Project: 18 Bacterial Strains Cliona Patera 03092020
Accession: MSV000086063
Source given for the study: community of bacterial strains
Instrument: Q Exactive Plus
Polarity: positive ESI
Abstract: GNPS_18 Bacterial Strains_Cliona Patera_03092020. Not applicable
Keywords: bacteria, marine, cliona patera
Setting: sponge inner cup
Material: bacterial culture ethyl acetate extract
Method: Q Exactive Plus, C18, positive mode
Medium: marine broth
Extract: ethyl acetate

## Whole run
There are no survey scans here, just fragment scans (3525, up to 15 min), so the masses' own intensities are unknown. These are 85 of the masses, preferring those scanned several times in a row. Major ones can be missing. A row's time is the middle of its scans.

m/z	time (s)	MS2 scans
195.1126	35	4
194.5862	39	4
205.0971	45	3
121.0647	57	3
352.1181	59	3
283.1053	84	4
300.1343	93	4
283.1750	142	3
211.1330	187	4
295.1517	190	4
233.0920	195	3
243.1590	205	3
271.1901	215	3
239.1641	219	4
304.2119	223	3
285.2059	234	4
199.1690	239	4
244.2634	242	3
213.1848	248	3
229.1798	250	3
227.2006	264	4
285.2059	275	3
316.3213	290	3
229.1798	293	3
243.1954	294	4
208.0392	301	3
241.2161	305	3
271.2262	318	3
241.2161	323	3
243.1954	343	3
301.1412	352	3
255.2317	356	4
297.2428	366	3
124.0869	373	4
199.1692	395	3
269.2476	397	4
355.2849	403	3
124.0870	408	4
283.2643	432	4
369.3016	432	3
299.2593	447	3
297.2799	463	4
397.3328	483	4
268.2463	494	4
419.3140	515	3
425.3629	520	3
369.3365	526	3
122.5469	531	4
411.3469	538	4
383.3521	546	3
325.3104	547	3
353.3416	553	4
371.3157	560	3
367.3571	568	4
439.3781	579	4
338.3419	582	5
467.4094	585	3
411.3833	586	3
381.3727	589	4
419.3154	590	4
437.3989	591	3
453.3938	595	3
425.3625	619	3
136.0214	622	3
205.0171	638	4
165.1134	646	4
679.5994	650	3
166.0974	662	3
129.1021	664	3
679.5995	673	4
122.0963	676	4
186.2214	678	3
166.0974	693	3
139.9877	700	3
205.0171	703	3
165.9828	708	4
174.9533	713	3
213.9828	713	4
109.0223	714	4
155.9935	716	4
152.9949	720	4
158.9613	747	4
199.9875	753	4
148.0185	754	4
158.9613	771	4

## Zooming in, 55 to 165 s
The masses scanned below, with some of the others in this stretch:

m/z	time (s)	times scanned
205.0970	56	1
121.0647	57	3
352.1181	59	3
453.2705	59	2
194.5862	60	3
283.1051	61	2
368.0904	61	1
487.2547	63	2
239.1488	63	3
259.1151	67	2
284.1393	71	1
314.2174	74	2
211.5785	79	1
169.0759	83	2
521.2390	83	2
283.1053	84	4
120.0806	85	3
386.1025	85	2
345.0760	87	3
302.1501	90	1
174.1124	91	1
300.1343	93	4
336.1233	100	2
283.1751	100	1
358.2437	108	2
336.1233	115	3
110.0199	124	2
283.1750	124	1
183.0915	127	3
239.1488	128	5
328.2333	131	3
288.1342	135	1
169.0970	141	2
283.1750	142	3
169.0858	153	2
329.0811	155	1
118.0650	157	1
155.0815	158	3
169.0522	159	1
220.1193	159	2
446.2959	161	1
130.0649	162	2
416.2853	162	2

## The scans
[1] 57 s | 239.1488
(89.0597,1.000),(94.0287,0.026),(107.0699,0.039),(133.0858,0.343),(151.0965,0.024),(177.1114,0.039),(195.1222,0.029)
[M+H]+ of C10H22O6, probably pentaethylene glycol, OCCOCCOCCOCCOCCO. Class: Organooxygen compounds.
Peak formulas, by exact mass: m/z 89.0597 C4H9O2+; m/z 133.0858 C6H13O3+
Possible structures for C10H22O6 [M+H]+ (probability): pentaethylene glycol, OCCOCCOCCOCCOCCO: 90%; none of these: 10%

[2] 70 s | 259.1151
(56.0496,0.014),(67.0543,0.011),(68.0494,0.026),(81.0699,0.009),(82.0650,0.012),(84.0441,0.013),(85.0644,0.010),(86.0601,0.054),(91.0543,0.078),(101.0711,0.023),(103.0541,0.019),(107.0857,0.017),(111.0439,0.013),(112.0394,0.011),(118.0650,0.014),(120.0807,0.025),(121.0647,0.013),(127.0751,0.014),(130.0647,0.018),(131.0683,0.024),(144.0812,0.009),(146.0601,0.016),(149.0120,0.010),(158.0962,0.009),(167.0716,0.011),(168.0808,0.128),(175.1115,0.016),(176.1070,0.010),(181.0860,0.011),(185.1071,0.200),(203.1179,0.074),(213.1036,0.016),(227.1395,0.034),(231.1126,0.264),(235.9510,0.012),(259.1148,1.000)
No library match. No formula scored well. By mass alone: 130.0647 C9H8N+, 120.0807 C8H10N+, 118.0650 C8H8N+, 107.0857 C8H11+, 103.0541 C8H7+, 101.0711 C4H9N2O+, 91.0543 C7H7+, 86.0601 C4H8NO+, 68.0494 C4H6N+, 56.0496 C3H6N+. Often a marker: 91.0543 (benzyl or tropylium); isomers are possible.

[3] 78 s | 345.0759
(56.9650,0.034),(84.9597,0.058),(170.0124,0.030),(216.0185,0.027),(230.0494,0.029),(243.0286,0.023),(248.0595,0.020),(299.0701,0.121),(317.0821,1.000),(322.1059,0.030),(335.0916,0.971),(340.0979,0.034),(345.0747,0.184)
Tentative composition C21H13O5+.
Peak formulas, by exact mass: m/z 299.0701 C20H11O3+; m/z 317.0821 C20H13O4+; m/z 345.0747 C21H13O5+ precursor

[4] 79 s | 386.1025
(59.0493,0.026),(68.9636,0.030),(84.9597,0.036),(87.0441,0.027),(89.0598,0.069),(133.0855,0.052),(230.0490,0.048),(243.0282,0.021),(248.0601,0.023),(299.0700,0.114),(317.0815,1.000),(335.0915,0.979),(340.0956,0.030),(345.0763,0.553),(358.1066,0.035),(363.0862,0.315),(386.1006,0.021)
Tentative composition C23H16NO5+. Another ion of the same compound would help confirm this.
Peak formulas, by exact mass: m/z 299.0700 C20H11O3+; m/z 317.0815 C20H13O4+; m/z 345.0763 C21H13O5+; m/z 386.1006 C23H16NO5+ precursor

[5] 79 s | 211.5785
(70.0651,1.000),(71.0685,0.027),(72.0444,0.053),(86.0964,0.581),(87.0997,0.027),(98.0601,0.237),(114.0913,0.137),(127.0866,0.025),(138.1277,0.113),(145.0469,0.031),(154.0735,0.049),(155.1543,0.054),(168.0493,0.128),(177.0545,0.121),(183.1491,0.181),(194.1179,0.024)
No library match. No formula scored well.

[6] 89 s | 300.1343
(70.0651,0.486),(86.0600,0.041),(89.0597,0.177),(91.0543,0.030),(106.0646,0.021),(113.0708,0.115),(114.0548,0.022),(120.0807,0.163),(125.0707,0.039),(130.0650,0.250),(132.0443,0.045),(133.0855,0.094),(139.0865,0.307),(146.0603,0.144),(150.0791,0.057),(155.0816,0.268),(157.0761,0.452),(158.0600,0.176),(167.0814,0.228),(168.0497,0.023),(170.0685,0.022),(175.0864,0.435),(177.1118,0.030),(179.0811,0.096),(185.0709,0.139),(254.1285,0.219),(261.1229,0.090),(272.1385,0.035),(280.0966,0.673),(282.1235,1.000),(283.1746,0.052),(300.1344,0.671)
Tentatively O=C1C2CC3(O)c4ccccc4NC3N2C(=O)C2CCCN12 or a related isomer (C16H17N3O3, [M+H]+). Class: Indoles and derivatives.
Peak formulas, by exact mass: m/z 70.0651 C4H8N+; m/z 86.0600 C4H8NO+; m/z 113.0708 C5H9N2O+; m/z 120.0807 C8H10N+; m/z 130.0650 C9H8N+; m/z 132.0443 C8H6NO+; m/z 139.0865 C7H11N2O+; m/z 146.0603 C9H8NO+; m/z 155.0816 C7H11N2O2+; m/z 157.0761 C10H9N2+; m/z 158.0600 C10H8NO+; m/z 167.0814 C8H11N2O2+; m/z 175.0864 C10H11N2O+; m/z 179.0811 C9H11N2O2+; m/z 185.0709 C11H9N2O+; m/z 254.1285 C15H16N3O+; m/z 261.1229 C14H17N2O3+; m/z 282.1235 C16H16N3O2+; m/z 300.1344 C16H18N3O3+ precursor

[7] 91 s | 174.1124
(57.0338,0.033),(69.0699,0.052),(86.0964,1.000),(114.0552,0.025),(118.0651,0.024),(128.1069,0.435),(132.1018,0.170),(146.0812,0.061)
Tentatively N-acetyl-l-leucine, CC(=O)NC(CC(C)C)C(=O)O or a related isomer (C8H15NO3, [M+H]+). Class: Carboxylic acids and derivatives.
Peak formulas, by exact mass: m/z 69.0699 C5H9+; m/z 86.0964 C5H12N+; m/z 128.1069 C7H14NO+; m/z 132.1018 C6H14NO2+; m/z 146.0812 C6H12NO3+

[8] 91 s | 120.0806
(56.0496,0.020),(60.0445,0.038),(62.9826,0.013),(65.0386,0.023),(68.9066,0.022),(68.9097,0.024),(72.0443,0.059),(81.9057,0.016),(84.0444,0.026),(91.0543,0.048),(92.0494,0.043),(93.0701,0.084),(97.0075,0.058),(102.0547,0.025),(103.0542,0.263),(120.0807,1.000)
The ion is C8H10N+. This scan alone may not settle the call.
Peak formulas, by exact mass: m/z 56.0496 C3H6N+; m/z 65.0386 C5H5+; m/z 91.0543 C7H7+; m/z 92.0494 C6H6N+; m/z 93.0701 C7H9+; m/z 103.0542 C8H7+; m/z 120.0807 C8H10N+ precursor

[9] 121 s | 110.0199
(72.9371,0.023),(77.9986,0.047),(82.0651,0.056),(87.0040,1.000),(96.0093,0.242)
Likely inorganic or metal-containing ion. This scan alone may not settle the call.

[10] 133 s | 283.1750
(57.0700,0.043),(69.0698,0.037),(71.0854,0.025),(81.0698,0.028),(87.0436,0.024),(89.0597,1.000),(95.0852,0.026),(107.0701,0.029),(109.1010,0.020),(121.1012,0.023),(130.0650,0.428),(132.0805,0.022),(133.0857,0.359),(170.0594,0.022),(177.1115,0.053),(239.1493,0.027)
Likely Hexaethylene glycol, OCCOCCOCCOCCOCCOCCO or a close isomer (C12H26O7, [M+H]+). Class: Organooxygen compounds.
Peak formulas, by exact mass: m/z 57.0700 C4H9+; m/z 89.0597 C4H9O2+; m/z 133.0857 C6H13O3+; m/z 177.1115 C8H17O4+
Possible structures for C12H26O7 [M+H]+ (probability): Hexaethylene glycol, OCCOCCOCCOCCOCCOCCO: 44%; none of these: 56%

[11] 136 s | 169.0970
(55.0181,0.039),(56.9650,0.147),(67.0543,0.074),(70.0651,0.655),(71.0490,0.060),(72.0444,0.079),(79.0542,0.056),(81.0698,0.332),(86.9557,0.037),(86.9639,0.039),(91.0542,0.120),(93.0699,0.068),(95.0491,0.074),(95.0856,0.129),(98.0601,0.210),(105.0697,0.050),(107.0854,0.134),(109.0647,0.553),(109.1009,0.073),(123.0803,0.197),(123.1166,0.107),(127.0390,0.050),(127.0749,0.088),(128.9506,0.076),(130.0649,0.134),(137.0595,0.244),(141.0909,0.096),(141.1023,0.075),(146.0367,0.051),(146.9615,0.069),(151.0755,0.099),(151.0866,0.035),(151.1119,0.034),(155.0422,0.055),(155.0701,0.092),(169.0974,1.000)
[M+H]+ of C8H12N2O2; best candidate, uncertain: Cyclo(-Ala-Pro), CC1N=C(O)C2CCCN2C1=O.
Peak formulas, by exact mass: m/z 55.0181 C3H3O+; m/z 67.0543 C5H7+; m/z 70.0651 C4H8N+; m/z 71.0490 C4H7O+; m/z 72.0444 C3H6NO+; m/z 79.0542 C6H7+; m/z 81.0698 C6H9+; m/z 91.0542 C7H7+; m/z 93.0699 C7H9+; m/z 95.0491 C6H7O+; m/z 95.0856 C7H11+; m/z 98.0601 C5H8NO+; m/z 109.0647 C7H9O+; m/z 127.0749 C7H11O2+; m/z 141.1023 C7H13N2O+; m/z 151.0866 C8H11N2O+; m/z 169.0974 C8H13N2O2+ precursor
Possible structures for C8H12N2O2 [M+H]+ (probability): Cyclo(-Ala-Pro), CC1N=C(O)C2CCCN2C1=O: 60%; none of these: 40%

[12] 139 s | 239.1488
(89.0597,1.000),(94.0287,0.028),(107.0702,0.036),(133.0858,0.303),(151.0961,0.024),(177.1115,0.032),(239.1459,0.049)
[M+H]+ of C10H22O6, probably pentaethylene glycol, OCCOCCOCCOCCOCCO. Class: Organooxygen compounds.
Peak formulas, by exact mass: m/z 89.0597 C4H9O2+; m/z 133.0858 C6H13O3+
Possible structures for C10H22O6 [M+H]+ (probability): pentaethylene glycol, OCCOCCOCCOCCOCCO: 90%; none of these: 10%

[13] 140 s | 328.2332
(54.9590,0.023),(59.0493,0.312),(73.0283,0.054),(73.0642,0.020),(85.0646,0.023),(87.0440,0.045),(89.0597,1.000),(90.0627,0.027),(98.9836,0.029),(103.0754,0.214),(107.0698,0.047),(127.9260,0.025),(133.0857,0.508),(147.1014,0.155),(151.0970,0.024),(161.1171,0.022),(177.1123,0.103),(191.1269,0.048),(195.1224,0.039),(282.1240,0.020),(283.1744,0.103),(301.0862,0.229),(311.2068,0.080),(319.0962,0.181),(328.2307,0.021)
[M+NH4]+ of C14H30O7; best candidate, uncertain: COCCOCCOCCOCCOCCOCCOC. Class: Organooxygen compounds.
Peak formulas, by exact mass: m/z 59.0493 C3H7O+; m/z 73.0283 C3H5O2+; m/z 87.0440 C4H7O2+; m/z 89.0597 C4H9O2+; m/z 103.0754 C5H11O2+; m/z 107.0698 C4H11O3+; m/z 133.0857 C6H13O3+; m/z 147.1014 C7H15O3+; m/z 177.1123 C8H17O4+; m/z 283.1744 C12H27O7+; m/z 311.2068 C14H31O7+; m/z 328.2307 C14H34NO7+ precursor
Possible structures for C14H30O7 [M+NH4]+ (probability): COCCOCCOCCOCCOCCOCCOC: 58%; none of these: 42%

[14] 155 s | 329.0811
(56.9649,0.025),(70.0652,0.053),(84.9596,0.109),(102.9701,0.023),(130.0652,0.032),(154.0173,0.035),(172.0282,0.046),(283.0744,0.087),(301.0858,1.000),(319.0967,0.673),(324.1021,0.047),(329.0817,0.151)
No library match. No formula scored well. Mass differences fit CO to 301.0858. By mass alone: 70.0652 C4H8N+.

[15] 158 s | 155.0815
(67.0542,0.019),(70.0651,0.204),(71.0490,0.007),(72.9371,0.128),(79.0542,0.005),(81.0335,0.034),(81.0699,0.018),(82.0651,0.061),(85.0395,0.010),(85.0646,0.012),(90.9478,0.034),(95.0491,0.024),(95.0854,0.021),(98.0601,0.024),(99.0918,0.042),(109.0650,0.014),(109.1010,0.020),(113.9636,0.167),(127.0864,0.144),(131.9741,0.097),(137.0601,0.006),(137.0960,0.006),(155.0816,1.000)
Likely Cyclo-prolylglycine, O=C1NCC(=O)N2CCCC12 or a close isomer (C7H10N2O2, [M+H]+). Class: Carboxylic acids and derivatives.
Peak formulas, by exact mass: m/z 67.0542 C5H7+; m/z 70.0651 C4H8N+; m/z 81.0335 C5H5O+; m/z 81.0699 C6H9+; m/z 82.0651 C5H8N+; m/z 85.0395 C3H5N2O+; m/z 85.0646 C5H9O+; m/z 95.0491 C6H7O+; m/z 98.0601 C5H8NO+; m/z 99.0918 C5H11N2+; m/z 127.0864 C6H11N2O+; m/z 155.0816 C7H11N2O2+ precursor

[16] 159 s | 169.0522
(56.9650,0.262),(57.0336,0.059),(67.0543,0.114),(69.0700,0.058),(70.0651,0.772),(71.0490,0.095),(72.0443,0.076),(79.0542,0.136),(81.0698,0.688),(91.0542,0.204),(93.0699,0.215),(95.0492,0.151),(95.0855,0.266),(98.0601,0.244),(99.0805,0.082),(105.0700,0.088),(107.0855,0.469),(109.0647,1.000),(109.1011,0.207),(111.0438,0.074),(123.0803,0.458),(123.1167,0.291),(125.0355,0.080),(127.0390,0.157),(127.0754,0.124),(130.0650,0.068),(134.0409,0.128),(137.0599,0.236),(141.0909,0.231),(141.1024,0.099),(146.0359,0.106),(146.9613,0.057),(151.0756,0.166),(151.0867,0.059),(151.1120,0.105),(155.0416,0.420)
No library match. No formula scored well. By mass alone: 105.0700 C8H9+, 93.0699 C7H9+, 91.0542 C7H7+, 81.0698 C6H9+, 79.0542 C6H7+, 67.0543 C5H7+. Often a marker: 91.0542 (benzyl or tropylium); isomers are possible.

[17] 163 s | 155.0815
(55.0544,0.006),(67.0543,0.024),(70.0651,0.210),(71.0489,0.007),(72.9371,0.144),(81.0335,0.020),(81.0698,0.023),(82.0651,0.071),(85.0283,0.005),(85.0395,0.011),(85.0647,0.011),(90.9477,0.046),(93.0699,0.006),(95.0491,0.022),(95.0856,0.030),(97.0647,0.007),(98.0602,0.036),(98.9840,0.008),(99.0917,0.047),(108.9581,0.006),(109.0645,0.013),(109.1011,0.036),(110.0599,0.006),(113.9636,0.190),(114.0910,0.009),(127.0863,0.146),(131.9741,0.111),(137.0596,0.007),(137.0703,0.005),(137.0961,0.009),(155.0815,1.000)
Likely Cyclo-prolylglycine, O=C1NCC(=O)N2CCCC12 or a close isomer (C7H10N2O2, [M+H]+). Class: Carboxylic acids and derivatives.
Peak formulas, by exact mass: m/z 67.0543 C5H7+; m/z 70.0651 C4H8N+; m/z 81.0335 C5H5O+; m/z 81.0698 C6H9+; m/z 82.0651 C5H8N+; m/z 85.0395 C3H5N2O+; m/z 85.0647 C5H9O+; m/z 95.0491 C6H7O+; m/z 98.0602 C5H8NO+; m/z 99.0917 C5H11N2+; m/z 127.0863 C6H11N2O+; m/z 155.0815 C7H11N2O2+ precursor

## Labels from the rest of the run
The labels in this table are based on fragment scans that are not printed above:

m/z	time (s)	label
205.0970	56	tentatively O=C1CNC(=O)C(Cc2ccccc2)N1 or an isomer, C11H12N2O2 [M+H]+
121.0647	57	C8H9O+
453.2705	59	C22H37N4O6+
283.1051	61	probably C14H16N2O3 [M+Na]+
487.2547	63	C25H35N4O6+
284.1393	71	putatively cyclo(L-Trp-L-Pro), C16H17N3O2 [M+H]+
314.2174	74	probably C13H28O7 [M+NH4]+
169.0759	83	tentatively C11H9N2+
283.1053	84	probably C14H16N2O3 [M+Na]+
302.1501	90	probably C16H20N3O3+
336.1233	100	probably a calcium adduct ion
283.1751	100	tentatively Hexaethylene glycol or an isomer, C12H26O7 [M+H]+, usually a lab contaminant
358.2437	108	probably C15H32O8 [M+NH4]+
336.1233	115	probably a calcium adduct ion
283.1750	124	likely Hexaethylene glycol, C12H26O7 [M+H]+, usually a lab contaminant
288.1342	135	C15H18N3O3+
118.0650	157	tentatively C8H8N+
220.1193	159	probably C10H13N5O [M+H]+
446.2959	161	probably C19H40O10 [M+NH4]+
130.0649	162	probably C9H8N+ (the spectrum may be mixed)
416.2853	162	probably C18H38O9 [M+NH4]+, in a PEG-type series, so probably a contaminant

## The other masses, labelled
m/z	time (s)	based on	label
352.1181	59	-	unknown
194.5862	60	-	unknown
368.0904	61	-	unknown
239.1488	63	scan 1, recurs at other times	likely pentaethylene glycol, C10H22O6 [M+H]+, usually a lab contaminant (perhaps background, or a peak's tail)
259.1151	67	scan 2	unknown
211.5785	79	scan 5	unknown
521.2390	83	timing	probably [2M+H]+ of the molecule that gives 283.1053 (C14H16N2O3)
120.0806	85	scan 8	probably C8H10N+
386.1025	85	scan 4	tentatively C23H16NO5+
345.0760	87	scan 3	tentatively C21H13O5+
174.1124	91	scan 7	tentatively N-acetyl-l-leucine or an isomer, C8H15NO3 [M+H]+
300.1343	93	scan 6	tentatively O=C1C2CC3(O)c4ccccc4NC3N2C(=O)C2CCCN12 or an isomer, C16H17N3O3 [M+H]+
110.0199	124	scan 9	probably an inorganic or metal-containing ion
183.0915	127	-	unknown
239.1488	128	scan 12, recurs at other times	likely pentaethylene glycol, C10H22O6 [M+H]+, usually a lab contaminant (perhaps background, or a peak's tail)
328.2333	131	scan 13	tentatively COCCOCCOCCOCCOCCOCCOC, C14H30O7 [M+NH4]+, usually a lab contaminant
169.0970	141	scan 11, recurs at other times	tentatively Cyclo(-Ala-Pro), C8H12N2O2 [M+H]+ (perhaps background, or a peak's tail)
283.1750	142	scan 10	likely Hexaethylene glycol or an isomer, C12H26O7 [M+H]+, usually a lab contaminant
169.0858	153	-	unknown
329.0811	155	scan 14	unknown
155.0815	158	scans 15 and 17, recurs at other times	likely Cyclo-prolylglycine or an isomer, C7H10N2O2 [M+H]+ (perhaps background, or a peak's tail)
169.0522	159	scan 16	unknown

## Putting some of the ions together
- At 84 s, 2 masses probably come from one molecule, C14H16N2O3: 283.1053 [M+Na]+ and 521.2390 [2M+H]+.